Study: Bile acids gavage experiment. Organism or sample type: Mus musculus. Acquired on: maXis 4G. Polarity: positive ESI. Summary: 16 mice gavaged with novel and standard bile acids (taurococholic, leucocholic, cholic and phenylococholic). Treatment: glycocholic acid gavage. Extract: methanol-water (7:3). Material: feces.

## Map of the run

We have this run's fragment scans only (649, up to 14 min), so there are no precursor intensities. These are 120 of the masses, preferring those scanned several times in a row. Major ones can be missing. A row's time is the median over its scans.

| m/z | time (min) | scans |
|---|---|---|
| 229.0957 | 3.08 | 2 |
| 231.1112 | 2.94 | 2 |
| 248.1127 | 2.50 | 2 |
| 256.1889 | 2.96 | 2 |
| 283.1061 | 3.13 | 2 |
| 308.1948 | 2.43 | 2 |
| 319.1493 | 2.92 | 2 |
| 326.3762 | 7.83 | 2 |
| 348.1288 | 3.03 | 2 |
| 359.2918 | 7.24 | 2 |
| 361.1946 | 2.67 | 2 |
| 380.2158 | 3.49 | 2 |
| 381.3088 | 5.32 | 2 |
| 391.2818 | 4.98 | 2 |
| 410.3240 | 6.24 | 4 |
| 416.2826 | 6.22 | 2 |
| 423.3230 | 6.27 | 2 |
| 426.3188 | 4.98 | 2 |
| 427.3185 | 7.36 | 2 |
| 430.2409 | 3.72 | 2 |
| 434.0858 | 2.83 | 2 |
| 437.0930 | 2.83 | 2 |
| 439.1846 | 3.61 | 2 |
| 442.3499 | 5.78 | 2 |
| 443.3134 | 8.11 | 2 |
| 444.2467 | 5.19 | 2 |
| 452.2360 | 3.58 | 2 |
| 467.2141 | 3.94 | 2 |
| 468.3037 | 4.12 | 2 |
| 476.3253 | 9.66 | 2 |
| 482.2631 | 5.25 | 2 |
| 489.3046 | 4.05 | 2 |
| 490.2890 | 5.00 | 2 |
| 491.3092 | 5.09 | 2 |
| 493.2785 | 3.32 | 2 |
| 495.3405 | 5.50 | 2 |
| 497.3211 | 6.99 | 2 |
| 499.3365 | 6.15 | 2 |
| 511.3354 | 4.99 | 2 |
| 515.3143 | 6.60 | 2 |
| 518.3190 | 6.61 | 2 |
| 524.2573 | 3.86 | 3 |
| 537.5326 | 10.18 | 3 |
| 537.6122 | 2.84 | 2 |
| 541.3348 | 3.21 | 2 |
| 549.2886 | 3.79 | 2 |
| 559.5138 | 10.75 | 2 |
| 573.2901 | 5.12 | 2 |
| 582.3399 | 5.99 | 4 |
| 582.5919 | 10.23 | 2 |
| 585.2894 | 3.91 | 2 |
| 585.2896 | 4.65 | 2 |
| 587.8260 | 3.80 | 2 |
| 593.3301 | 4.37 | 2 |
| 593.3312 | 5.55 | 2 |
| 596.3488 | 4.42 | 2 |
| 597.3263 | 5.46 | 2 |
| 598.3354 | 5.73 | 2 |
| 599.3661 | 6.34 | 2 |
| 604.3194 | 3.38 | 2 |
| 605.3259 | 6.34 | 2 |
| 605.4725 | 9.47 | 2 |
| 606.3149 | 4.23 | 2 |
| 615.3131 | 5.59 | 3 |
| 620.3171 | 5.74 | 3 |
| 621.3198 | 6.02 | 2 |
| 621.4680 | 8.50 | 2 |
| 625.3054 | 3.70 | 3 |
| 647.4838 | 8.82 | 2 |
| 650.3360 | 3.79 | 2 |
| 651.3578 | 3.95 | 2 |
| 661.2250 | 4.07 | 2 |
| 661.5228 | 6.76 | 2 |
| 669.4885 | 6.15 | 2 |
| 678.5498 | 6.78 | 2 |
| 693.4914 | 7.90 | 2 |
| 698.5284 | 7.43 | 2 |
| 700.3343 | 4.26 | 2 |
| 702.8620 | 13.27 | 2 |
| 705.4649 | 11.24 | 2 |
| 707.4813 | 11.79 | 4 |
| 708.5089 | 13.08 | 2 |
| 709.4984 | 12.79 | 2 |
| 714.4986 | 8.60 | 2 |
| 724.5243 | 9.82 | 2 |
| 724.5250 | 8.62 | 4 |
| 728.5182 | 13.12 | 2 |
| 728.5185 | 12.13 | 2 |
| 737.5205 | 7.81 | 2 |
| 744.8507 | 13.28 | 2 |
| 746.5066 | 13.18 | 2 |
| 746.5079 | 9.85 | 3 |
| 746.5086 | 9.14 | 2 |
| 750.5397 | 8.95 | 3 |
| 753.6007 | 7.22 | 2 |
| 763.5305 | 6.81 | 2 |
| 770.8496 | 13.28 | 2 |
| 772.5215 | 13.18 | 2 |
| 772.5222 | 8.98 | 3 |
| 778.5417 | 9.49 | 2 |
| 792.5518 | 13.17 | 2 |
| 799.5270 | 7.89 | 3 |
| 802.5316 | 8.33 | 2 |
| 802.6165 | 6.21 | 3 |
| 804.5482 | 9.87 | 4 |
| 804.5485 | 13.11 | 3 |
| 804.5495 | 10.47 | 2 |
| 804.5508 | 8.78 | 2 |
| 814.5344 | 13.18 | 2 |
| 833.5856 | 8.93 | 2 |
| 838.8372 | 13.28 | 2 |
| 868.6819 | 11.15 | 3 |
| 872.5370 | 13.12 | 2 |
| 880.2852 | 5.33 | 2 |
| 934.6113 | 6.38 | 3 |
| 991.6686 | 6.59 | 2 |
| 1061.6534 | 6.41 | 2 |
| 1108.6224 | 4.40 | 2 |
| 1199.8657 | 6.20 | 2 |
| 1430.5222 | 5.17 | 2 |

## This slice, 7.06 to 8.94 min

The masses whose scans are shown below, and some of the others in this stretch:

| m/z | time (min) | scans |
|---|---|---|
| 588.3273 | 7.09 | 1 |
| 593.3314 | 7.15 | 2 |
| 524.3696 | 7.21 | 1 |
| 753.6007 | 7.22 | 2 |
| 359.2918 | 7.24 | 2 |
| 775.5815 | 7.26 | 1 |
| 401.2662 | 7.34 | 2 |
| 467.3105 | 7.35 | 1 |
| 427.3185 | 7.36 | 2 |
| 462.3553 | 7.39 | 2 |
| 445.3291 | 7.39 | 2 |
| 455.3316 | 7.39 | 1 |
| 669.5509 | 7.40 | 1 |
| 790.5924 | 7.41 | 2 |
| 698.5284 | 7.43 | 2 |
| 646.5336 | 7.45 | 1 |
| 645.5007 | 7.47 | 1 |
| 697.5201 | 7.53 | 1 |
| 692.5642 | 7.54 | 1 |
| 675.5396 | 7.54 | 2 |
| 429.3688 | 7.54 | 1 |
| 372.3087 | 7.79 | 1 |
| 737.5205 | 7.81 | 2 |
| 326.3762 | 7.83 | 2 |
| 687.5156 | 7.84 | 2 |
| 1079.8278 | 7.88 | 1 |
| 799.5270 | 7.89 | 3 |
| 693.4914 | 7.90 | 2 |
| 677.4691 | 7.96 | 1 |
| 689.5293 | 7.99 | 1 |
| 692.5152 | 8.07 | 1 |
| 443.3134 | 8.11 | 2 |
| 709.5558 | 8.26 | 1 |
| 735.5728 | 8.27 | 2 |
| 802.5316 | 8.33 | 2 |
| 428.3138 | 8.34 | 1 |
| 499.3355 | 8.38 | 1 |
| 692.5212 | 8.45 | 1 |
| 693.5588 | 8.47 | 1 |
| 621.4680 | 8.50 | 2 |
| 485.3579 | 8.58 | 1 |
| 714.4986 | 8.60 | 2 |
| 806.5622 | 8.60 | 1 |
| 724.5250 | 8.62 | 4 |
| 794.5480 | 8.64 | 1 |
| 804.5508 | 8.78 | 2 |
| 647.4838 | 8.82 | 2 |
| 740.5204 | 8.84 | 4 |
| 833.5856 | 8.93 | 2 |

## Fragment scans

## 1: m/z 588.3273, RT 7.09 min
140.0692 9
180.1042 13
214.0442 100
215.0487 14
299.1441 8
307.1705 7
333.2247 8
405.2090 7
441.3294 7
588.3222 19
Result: C34H47NNaO6+; most likely C34H47NO6 as [M+Na]+. No structure assigned. Another ion of the same compound would help confirm this.
Peak assignments:
m/z 307.1705 C21H23O2+
m/z 333.2247 C17H33O6+
m/z 405.2090 C26H29O4+
m/z 588.3222 C34H47NNaO6+ (precursor)

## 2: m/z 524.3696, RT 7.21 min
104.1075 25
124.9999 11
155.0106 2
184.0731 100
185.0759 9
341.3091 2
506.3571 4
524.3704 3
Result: Level 3: LPC 18:0 | C26H54NO7P | [M+H]+.
Peak assignments:
m/z 104.1075 C5H14NO+
m/z 124.9999 C2H6O4P+
m/z 184.0731 C5H15NO4P+
m/z 524.3704 C26H55NO7P+ (precursor)

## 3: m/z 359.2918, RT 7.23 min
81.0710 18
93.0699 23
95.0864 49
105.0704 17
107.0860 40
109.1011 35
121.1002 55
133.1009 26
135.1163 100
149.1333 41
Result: Composition C24H39O2+; not identified further.
Peak assignments:
m/z 81.0710 C6H9+
m/z 93.0699 C7H9+
m/z 95.0864 C7H11+
m/z 105.0704 C8H9+
m/z 107.0860 C8H11+
m/z 109.1011 C8H13+
m/z 121.1002 C9H13+
m/z 133.1009 C10H13+
m/z 135.1163 C10H15+
m/z 149.1333 C11H17+

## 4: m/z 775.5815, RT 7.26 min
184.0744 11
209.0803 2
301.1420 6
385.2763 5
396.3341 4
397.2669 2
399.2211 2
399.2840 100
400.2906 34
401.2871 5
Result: Composition C48H80NaO6+; not identified further.
Peak assignments:
m/z 385.2763 C25H37O3+
m/z 399.2840 C24H40NaO3+

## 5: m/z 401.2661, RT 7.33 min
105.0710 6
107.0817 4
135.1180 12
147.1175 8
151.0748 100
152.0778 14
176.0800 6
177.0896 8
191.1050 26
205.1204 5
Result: [M+H]+ of C25H36O4; best candidate, uncertain: 11'-carboxy-gamma-tocotrienol, CC(=CCCC1(C)CCc2cc(O)c(C)c(C)c2O1)CCC=C(C)CCC(=O)O. Likely class: Prenol lipids.
Candidates for C25H36O4 [M+H]+, with the chance of each:
11'-carboxy-gamma-tocotrienol, CC(=CCCC1(C)CCc2cc(O)c(C)c(C)c2O1)CCC=C(C)CCC(=O)O 54%
something else 46%
Peak assignments:
m/z 105.0710 C8H9+
m/z 135.1180 C10H15+
m/z 147.1175 C11H15+
m/z 151.0748 C9H11O2+
m/z 177.0896 C11H13O2+
m/z 191.1050 C12H15O2+
m/z 205.1204 C13H17O2+

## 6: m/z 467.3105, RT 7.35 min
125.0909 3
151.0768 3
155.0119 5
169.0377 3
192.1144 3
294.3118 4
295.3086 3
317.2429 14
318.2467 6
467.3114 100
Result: Best ion formula, uncertain: C28H44NaO4+. Another ion of the same compound would help confirm this.

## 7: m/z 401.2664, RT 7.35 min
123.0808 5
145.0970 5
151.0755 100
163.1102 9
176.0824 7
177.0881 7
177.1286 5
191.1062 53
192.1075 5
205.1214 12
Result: [M+H]+ of C25H36O4; best candidate, uncertain: 11'-carboxy-gamma-tocotrienol, CC(=CCCC1(C)CCc2cc(O)c(C)c(C)c2O1)CCC=C(C)CCC(=O)O. Likely class: Prenol lipids.
Candidates for C25H36O4 [M+H]+, with the chance of each:
11'-carboxy-gamma-tocotrienol, CC(=CCCC1(C)CCc2cc(O)c(C)c(C)c2O1)CCC=C(C)CCC(=O)O 54%
something else 46%
Peak assignments:
m/z 123.0808 C8H11O+
m/z 151.0755 C9H11O2+
m/z 163.1102 C11H15O+
m/z 177.1286 C12H17O+
m/z 191.1062 C12H15O2+
m/z 205.1214 C13H17O2+

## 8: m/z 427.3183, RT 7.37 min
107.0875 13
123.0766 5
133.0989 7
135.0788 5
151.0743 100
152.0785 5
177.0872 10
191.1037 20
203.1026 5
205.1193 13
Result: Best ion formula, uncertain: C28H43O3+.
Candidates for C28H42O3 [M+H]+, with the chance of each:
13'-Hydroxy-gamma-tocotrienol, CC(=CCCC(C)=CCCC(C)=CCCC1(C)CCc2cc(O)c(C)c(C)c2O1)CO 14%
something else 86%
Peak assignments:
m/z 135.0788 C9H11O+
m/z 151.0743 C9H11O2+

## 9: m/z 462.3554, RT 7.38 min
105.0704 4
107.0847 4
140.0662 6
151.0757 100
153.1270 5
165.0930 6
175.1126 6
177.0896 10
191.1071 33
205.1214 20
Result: C28H48NO4+; most likely C28H44O4 as [M+NH4]+. No structure assigned. Likely class: Prenol lipids.
Peak assignments:
m/z 105.0704 C8H9+
m/z 107.0847 C8H11+
m/z 151.0757 C9H11O2+
m/z 153.1270 C10H17O+
m/z 175.1126 C12H15O+
m/z 177.0896 C11H13O2+
m/z 191.1071 C12H15O2+
m/z 205.1214 C13H17O2+

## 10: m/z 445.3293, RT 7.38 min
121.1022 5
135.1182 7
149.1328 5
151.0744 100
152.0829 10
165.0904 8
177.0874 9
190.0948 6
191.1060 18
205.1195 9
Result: Comes out with scan 9, and together they fit one molecule, C28H44O4, as [M+NH4]+ there and [M+H]+ here. So this ion is probably C28H45O4+.
Peak assignments:
m/z 121.1022 C9H13+
m/z 135.1182 C10H15+
m/z 149.1328 C11H17+
m/z 151.0744 C9H11O2+
m/z 165.0904 C10H13O2+
m/z 191.1060 C12H15O2+

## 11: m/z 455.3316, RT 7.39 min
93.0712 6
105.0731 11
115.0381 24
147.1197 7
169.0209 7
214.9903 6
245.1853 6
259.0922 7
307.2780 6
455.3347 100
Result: Composition C24H48NaO6+; not identified further. This scan alone may not settle the call.

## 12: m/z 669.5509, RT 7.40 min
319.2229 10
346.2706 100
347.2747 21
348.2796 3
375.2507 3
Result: Best ion formula, uncertain: C40H74N2NaO4+. This scan alone may not settle the call.
Peak assignments:
m/z 319.2229 C18H32NaO3+

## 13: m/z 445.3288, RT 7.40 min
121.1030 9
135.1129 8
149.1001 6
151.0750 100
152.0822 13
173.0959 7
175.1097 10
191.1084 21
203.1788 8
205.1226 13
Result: Appears at about the same time as scan 9, and the two masses fit one molecule, C28H44O4, as [M+NH4]+ there and [M+H]+ here. That would make the ion C28H45O4+.
Peak assignments:
m/z 151.0750 C9H11O2+
m/z 173.0959 C12H13O+
m/z 203.1788 C15H23+
m/z 205.1226 C13H17O2+

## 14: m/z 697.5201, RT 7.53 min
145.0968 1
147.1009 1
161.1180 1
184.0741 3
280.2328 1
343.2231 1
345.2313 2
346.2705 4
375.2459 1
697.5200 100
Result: Tentatively the lipid SM 32:1;O2 (C37H75N2O6P, [M+Na]+). Another ion of the same compound would help confirm this.
Peak assignments:
m/z 145.0968 C6H13N2O2+
m/z 147.1009 C7H15O3+
m/z 161.1180 C8H17O3+
m/z 697.5200 C37H75N2NaO6P+ (precursor)

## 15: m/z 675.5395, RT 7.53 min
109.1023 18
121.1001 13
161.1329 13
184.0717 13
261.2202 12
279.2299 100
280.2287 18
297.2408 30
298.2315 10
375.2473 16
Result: Comes out with scan 14, and together they fit one molecule, C37H75N2O6P, as [M+Na]+ there and [M+H]+ here. Probably SM 32:1;O2, C37H75N2O6P, as [M+H]+.
Peak assignments:
m/z 109.1023 C8H13+
m/z 121.1001 C9H13+
m/z 161.1329 C12H17+
m/z 184.0717 C5H15NO4P+
m/z 261.2202 C18H29O+
m/z 280.2287 C17H30NO2+
m/z 297.2408 C18H33O3+

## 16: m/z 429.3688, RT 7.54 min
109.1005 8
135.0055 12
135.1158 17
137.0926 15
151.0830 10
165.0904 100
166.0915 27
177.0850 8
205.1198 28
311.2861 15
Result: Composition C29H49O2+; not identified further. This scan alone may not settle the call.
Peak assignments:
m/z 109.1005 C8H13+
m/z 135.1158 C10H15+
m/z 165.0904 C10H13O2+

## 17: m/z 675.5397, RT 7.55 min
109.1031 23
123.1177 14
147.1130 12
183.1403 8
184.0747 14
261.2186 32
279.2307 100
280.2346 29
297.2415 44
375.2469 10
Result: Appears at about the same time as scan 14, and the two masses fit one molecule, C37H75N2O6P, as [M+Na]+ there and [M+H]+ here. Probably SM 32:1;O2, C37H75N2O6P, as [M+H]+. This scan alone may not settle the call.
Peak assignments:
m/z 123.1177 C9H15+
m/z 147.1130 C6H15N2O2+
m/z 279.2307 C18H31O2+
m/z 297.2415 C18H33O3+

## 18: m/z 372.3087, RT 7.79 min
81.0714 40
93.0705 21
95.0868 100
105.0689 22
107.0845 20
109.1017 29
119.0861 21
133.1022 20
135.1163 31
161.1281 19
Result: Probably MG 18:2, C21H38O4, as [M+NH4]+.
Peak assignments:
m/z 93.0705 C7H9+
m/z 95.0868 C7H11+
m/z 105.0689 C8H9+
m/z 107.0845 C8H11+
m/z 109.1017 C8H13+
m/z 119.0861 C9H11+
m/z 133.1022 C10H13+
m/z 135.1163 C10H15+

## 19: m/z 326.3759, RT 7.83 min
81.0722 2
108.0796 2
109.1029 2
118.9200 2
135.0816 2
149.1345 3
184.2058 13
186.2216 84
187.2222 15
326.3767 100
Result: C22H48N+; most likely C22H48N as [M]+. No structure assigned. Likely class: Organonitrogen compounds. This scan alone may not settle the call.
Peak assignments:
m/z 184.2058 C12H26N+
m/z 186.2216 C12H28N+
m/z 326.3767 C22H48N+ (precursor)

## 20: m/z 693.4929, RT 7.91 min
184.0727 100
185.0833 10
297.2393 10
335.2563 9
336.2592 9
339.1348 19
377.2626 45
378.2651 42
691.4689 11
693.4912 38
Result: Best ion formula, uncertain: C39H70N2O6P+.
Peak assignments:
m/z 184.0727 C5H15NO4P+
m/z 693.4912 C39H70N2O6P+ (precursor)

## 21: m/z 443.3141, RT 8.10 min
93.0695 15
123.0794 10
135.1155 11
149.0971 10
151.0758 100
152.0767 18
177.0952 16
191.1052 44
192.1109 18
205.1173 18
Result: [M+H]+ of C28H42O4; a weak lead is CC(=CCCC1(C)CCc2c(C)c(O)cc(C)c2O1)CCC=C(C)CCCC(C)C(=O)O or something close to it. Likely class: Prenol lipids.
Candidates for C28H42O4 [M+H]+, with the chance of each:
CC(=CCCC1(C)CCc2c(C)c(O)cc(C)c2O1)CCC=C(C)CCCC(C)C(=O)O 8%
COc1cc(C)c2c(c1)CCC(C)(CCC=C(C)CCC=C(C)CCCC(C)C(=O)O)O2 8%
CC(=CCCC1(C)CCc2cc(O)c(C)c(C)c2O1)CCC=C(C)CCCC(C)C(=O)O (in silico) 7%
COC(=O)C(C)CCCC(C)=CCCC(C)=CCCC1(C)CCc2cc(O)cc(C)c2O1 4%
something else 73%
Peak assignments:
m/z 93.0695 C7H9+
m/z 123.0794 C8H11O+
m/z 135.1155 C10H15+
m/z 149.0971 C10H13O+
m/z 151.0758 C9H11O2+
m/z 191.1052 C12H15O2+

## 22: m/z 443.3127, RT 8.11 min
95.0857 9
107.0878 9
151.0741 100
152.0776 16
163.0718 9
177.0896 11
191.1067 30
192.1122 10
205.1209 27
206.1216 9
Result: [M+H]+ of C28H42O4; a weak lead is CC(=CCCC1(C)CCc2c(C)c(O)cc(C)c2O1)CCC=C(C)CCCC(C)C(=O)O or something close to it.
Candidates for C28H42O4 [M+H]+, with the chance of each:
CC(=CCCC1(C)CCc2c(C)c(O)cc(C)c2O1)CCC=C(C)CCCC(C)C(=O)O 8%
COc1cc(C)c2c(c1)CCC(C)(CCC=C(C)CCC=C(C)CCCC(C)C(=O)O)O2 8%
CC(=CCCC1(C)CCc2cc(O)c(C)c(C)c2O1)CCC=C(C)CCCC(C)C(=O)O (in silico) 7%
COC(=O)C(C)CCCC(C)=CCCC(C)=CCCC1(C)CCc2cc(O)cc(C)c2O1 4%
something else 73%
Peak assignments:
m/z 95.0857 C7H11+
m/z 151.0741 C9H11O2+
m/z 177.0896 C11H13O2+
m/z 191.1067 C12H15O2+
m/z 205.1209 C13H17O2+

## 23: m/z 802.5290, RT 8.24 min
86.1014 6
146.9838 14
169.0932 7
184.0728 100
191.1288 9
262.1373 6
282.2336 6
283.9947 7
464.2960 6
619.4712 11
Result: Best ion formula, uncertain: C44H78NNaO8P+. Likely class: Glycerophospholipids. This scan alone may not settle the call.
Peak assignments:
m/z 146.9838 C4H4O4P+
m/z 191.1288 C9H19O4+

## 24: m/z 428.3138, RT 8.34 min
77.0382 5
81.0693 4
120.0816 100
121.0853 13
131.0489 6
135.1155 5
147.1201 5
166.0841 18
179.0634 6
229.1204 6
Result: Tentatively the lipid FA 18:2 amide of phenylalanine (C27H41NO3, [M+H]+).
Peak assignments:
m/z 77.0382 C6H5+
m/z 81.0693 C6H9+
m/z 120.0816 C8H10N+
m/z 131.0489 C9H7O+
m/z 135.1155 C10H15+
m/z 229.1204 C15H17O2+

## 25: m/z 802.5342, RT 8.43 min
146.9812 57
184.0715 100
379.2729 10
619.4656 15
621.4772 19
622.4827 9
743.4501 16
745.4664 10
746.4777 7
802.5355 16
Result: Probably PC 38:8, C46H76NO8P, as [M+H]+.
Peak assignments:
m/z 184.0715 C5H15NO4P+
m/z 746.4777 C42H69NO8P+ (loss of C4H8)
m/z 802.5355 C46H77NO8P+ (precursor)

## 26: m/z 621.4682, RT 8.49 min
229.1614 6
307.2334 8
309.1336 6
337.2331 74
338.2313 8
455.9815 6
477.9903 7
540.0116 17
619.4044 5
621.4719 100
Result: Best ion formula, uncertain: C35H66NaO7+. This scan alone may not settle the call.
Peak assignments:
m/z 337.2331 C18H34NaO4+
m/z 621.4719 C35H66NaO7+ (precursor)

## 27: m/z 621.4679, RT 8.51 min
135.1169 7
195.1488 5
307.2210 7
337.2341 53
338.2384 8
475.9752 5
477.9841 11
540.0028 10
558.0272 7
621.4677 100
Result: Best ion formula, uncertain: C35H66NaO7+.
Peak assignments:
m/z 135.1169 C10H15+
m/z 621.4677 C35H66NaO7+ (precursor)

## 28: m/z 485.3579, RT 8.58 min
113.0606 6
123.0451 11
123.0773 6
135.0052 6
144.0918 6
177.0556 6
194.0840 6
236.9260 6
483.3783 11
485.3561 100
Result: Best ion formula, uncertain: C29H50NaO4+.
Candidates for C29H50O4 [M+Na]+, with the chance of each:
2-[2-(4-nonylphenoxy)ethoxy]ethyl decanoate, CCCCCCCCCC(=O)OCCOCCOc1ccc(CCCCCCCCC)cc1 49%
something else 51%
Peak assignments:
m/z 113.0606 C6H9O2+
m/z 123.0451 C7H7O2+
m/z 123.0773 C6H12NaO+
m/z 135.0052 C5H4NaO3+
m/z 177.0556 C10H9O3+
m/z 485.3561 C29H50NaO4+ (precursor)

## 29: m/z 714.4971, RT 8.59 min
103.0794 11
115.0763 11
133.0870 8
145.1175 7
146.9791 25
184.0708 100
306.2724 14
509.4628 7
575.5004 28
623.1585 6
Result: Best ion formula, uncertain: C39H73NO8P+. This scan alone may not settle the call.

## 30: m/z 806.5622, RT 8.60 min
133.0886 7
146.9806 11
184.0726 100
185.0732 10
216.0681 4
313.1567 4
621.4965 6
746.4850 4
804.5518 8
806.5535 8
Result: C46H81NO8P+; most likely C46H80NO8P as [M+H]+. No structure assigned.
Peak assignments:
m/z 184.0726 C5H15NO4P+

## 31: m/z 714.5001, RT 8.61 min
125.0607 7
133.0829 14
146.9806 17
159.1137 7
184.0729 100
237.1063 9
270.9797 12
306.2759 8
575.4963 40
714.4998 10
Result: Best ion formula, uncertain: C39H73NO8P+.
Peak assignments:
m/z 125.0607 C7H9O2+
m/z 184.0729 C5H15NO4P+
m/z 714.4998 C39H73NO8P+ (precursor)

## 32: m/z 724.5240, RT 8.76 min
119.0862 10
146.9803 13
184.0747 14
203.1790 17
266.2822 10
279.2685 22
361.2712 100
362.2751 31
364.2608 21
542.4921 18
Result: Composition C41H75NO7P+; not identified further.
Peak assignments:
m/z 119.0862 C9H11+
m/z 203.1790 C15H23+
m/z 266.2822 C18H36N+
m/z 279.2685 C19H35O+
m/z 361.2712 C23H37O3+
m/z 542.4921 C36H64NO2+

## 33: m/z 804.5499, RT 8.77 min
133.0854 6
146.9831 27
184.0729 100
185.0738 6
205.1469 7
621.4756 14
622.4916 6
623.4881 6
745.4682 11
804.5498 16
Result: C46H79NO8P+; most likely C46H78NO8P as [M+H]+. No structure assigned. Likely class: Glycerophospholipids.
Peak assignments:
m/z 146.9831 C4H4O4P+
m/z 184.0729 C5H15NO4P+
m/z 622.4916 C37H69NO4P+
m/z 804.5498 C46H79NO8P+ (precursor)

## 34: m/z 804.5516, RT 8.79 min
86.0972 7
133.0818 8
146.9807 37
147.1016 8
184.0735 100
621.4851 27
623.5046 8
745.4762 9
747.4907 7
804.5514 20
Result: Probably PC 38:7, C46H78NO8P, as [M+H]+.
Peak assignments:
m/z 86.0972 C5H12N+
m/z 147.1016 C7H15O3+
m/z 184.0735 C5H15NO4P+
m/z 745.4762 C43H70O8P+ (loss of C3H9N)
m/z 747.4907 C43H72O8P+ (loss of C3H7N)
m/z 804.5514 C46H79NO8P+ (precursor)

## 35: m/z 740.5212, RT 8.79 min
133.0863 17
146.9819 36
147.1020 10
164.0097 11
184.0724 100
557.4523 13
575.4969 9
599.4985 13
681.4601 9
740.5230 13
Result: Best ion formula, uncertain: C41H75NO8P+. Likely class: Glycerophospholipids.
Peak assignments:
m/z 147.1020 C7H15O3+
m/z 164.0097 C4H7NO4P+
m/z 184.0724 C5H15NO4P+
m/z 740.5230 C41H75NO8P+ (precursor)

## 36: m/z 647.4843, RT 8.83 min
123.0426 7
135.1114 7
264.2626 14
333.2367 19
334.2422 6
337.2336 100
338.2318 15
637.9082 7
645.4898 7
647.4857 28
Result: Best ion formula, uncertain: C37H68NaO7+. Another ion of the same compound would help confirm this.
Peak assignments:
m/z 333.2367 C19H34NaO3+
m/z 337.2336 C18H34NaO4+
m/z 647.4857 C37H68NaO7+ (precursor)

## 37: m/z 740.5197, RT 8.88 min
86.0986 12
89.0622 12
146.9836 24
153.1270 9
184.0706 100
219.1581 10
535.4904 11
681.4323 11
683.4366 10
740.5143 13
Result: Best ion formula, uncertain: C41H75NO8P+.

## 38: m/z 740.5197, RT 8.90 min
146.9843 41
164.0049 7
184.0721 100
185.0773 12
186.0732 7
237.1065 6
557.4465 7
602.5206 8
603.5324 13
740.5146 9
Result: Best ion formula, uncertain: C41H75NO8P+.
Peak assignments:
m/z 146.9843 C4H4O4P+
m/z 184.0721 C5H15NO4P+
m/z 603.5324 C39H71O4+
m/z 740.5146 C41H75NO8P+ (precursor)

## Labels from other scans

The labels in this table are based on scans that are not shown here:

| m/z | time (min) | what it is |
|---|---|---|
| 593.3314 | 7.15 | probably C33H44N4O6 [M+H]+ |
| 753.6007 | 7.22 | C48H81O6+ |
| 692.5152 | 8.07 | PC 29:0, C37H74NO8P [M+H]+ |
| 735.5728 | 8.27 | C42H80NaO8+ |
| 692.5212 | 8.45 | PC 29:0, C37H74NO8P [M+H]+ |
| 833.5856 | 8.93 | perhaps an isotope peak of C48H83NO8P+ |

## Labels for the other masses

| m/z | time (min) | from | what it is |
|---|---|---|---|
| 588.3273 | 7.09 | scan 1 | probably C34H47NO6 [M+Na]+ |
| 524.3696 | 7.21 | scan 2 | LPC 18:0, C26H54NO7P [M+H]+ |
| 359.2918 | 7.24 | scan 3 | C24H39O2+ |
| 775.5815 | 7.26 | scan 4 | C48H80NaO6+ |
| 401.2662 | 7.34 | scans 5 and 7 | tentatively 11'-carboxy-gamma-tocotrienol, C25H36O4 [M+H]+ |
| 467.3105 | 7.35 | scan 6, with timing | probably [M+Na]+ of the molecule that gives 445.3291 (C28H44O4) |
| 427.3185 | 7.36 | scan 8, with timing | probably [M+H-H2O]+ of the molecule that gives 445.3291 (C28H44O4) |
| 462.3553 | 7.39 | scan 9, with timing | probably [M+NH4]+ of the molecule that gives 445.3291 (C28H44O4) |
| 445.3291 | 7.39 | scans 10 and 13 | probably C28H44O4 [M+H]+ |
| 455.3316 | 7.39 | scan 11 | probably C24H48NaO6+ |
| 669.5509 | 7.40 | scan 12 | tentatively C40H74N2NaO4+ |
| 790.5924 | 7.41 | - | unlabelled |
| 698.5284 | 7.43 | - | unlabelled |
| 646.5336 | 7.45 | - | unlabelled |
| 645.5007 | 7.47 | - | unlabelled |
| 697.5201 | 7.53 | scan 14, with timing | probably [M+Na]+ of the molecule that gives 675.5396 (likely SM 32:1;O2) |
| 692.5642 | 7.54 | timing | probably [M+NH4]+ of the molecule that gives 675.5396 (likely SM 32:1;O2) |
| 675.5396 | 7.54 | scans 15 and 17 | likely SM 32:1;O2, C37H75N2O6P [M+H]+ |
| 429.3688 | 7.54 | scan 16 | probably C29H49O2+ |
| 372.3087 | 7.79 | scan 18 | likely MG 18:2, C21H38O4 [M+NH4]+ |
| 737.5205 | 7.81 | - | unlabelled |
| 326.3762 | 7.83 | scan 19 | probably C22H48N [M]+ |
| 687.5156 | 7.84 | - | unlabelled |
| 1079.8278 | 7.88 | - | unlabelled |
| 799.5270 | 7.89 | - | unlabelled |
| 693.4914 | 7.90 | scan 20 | tentatively C39H70N2O6P+ |
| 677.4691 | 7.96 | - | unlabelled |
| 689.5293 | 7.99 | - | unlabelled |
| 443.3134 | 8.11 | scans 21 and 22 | tentatively CC(=CCCC1(C)CCc2c(C)c(O)cc(C)c2O1)CCC=C(C)CCCC(C)C(=O)O or an isomer, C28H42O4 [M+H]+ |
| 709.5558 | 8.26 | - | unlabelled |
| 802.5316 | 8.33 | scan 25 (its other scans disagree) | likely PC 38:8, C46H76NO8P [M+H]+ |
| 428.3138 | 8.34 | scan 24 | tentatively FA 18:2 amide of phenylalanine, C27H41NO3 [M+H]+ |
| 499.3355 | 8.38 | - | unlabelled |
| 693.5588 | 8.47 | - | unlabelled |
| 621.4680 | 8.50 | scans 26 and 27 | tentatively C35H66NaO7+ |
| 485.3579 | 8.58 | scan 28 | tentatively C29H50NaO4+ |
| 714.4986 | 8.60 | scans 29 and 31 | tentatively C39H73NO8P+ |
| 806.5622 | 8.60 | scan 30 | probably C46H80NO8P [M+H]+ |
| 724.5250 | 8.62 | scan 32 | C41H75NO7P+ |
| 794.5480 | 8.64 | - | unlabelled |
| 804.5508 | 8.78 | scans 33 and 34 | likely PC 38:7, C46H78NO8P [M+H]+ |
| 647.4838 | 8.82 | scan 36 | tentatively C37H68NaO7+ |
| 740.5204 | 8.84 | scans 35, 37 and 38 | tentatively C41H75NO8P+ |

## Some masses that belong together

- At 7.39 min, 4 masses probably come from one molecule, C28H44O4: 445.3291 [M+H]+, 467.3105 [M+Na]+, 462.3553 [M+NH4]+ and 427.3185 [M+H-H2O]+.
- At 7.54 min, 3 masses probably come from one molecule, likely SM 32:1;O2 (C37H75N2O6P): 675.5396 [M+H]+, 697.5201 [M+Na]+ and 692.5642 [M+NH4]+.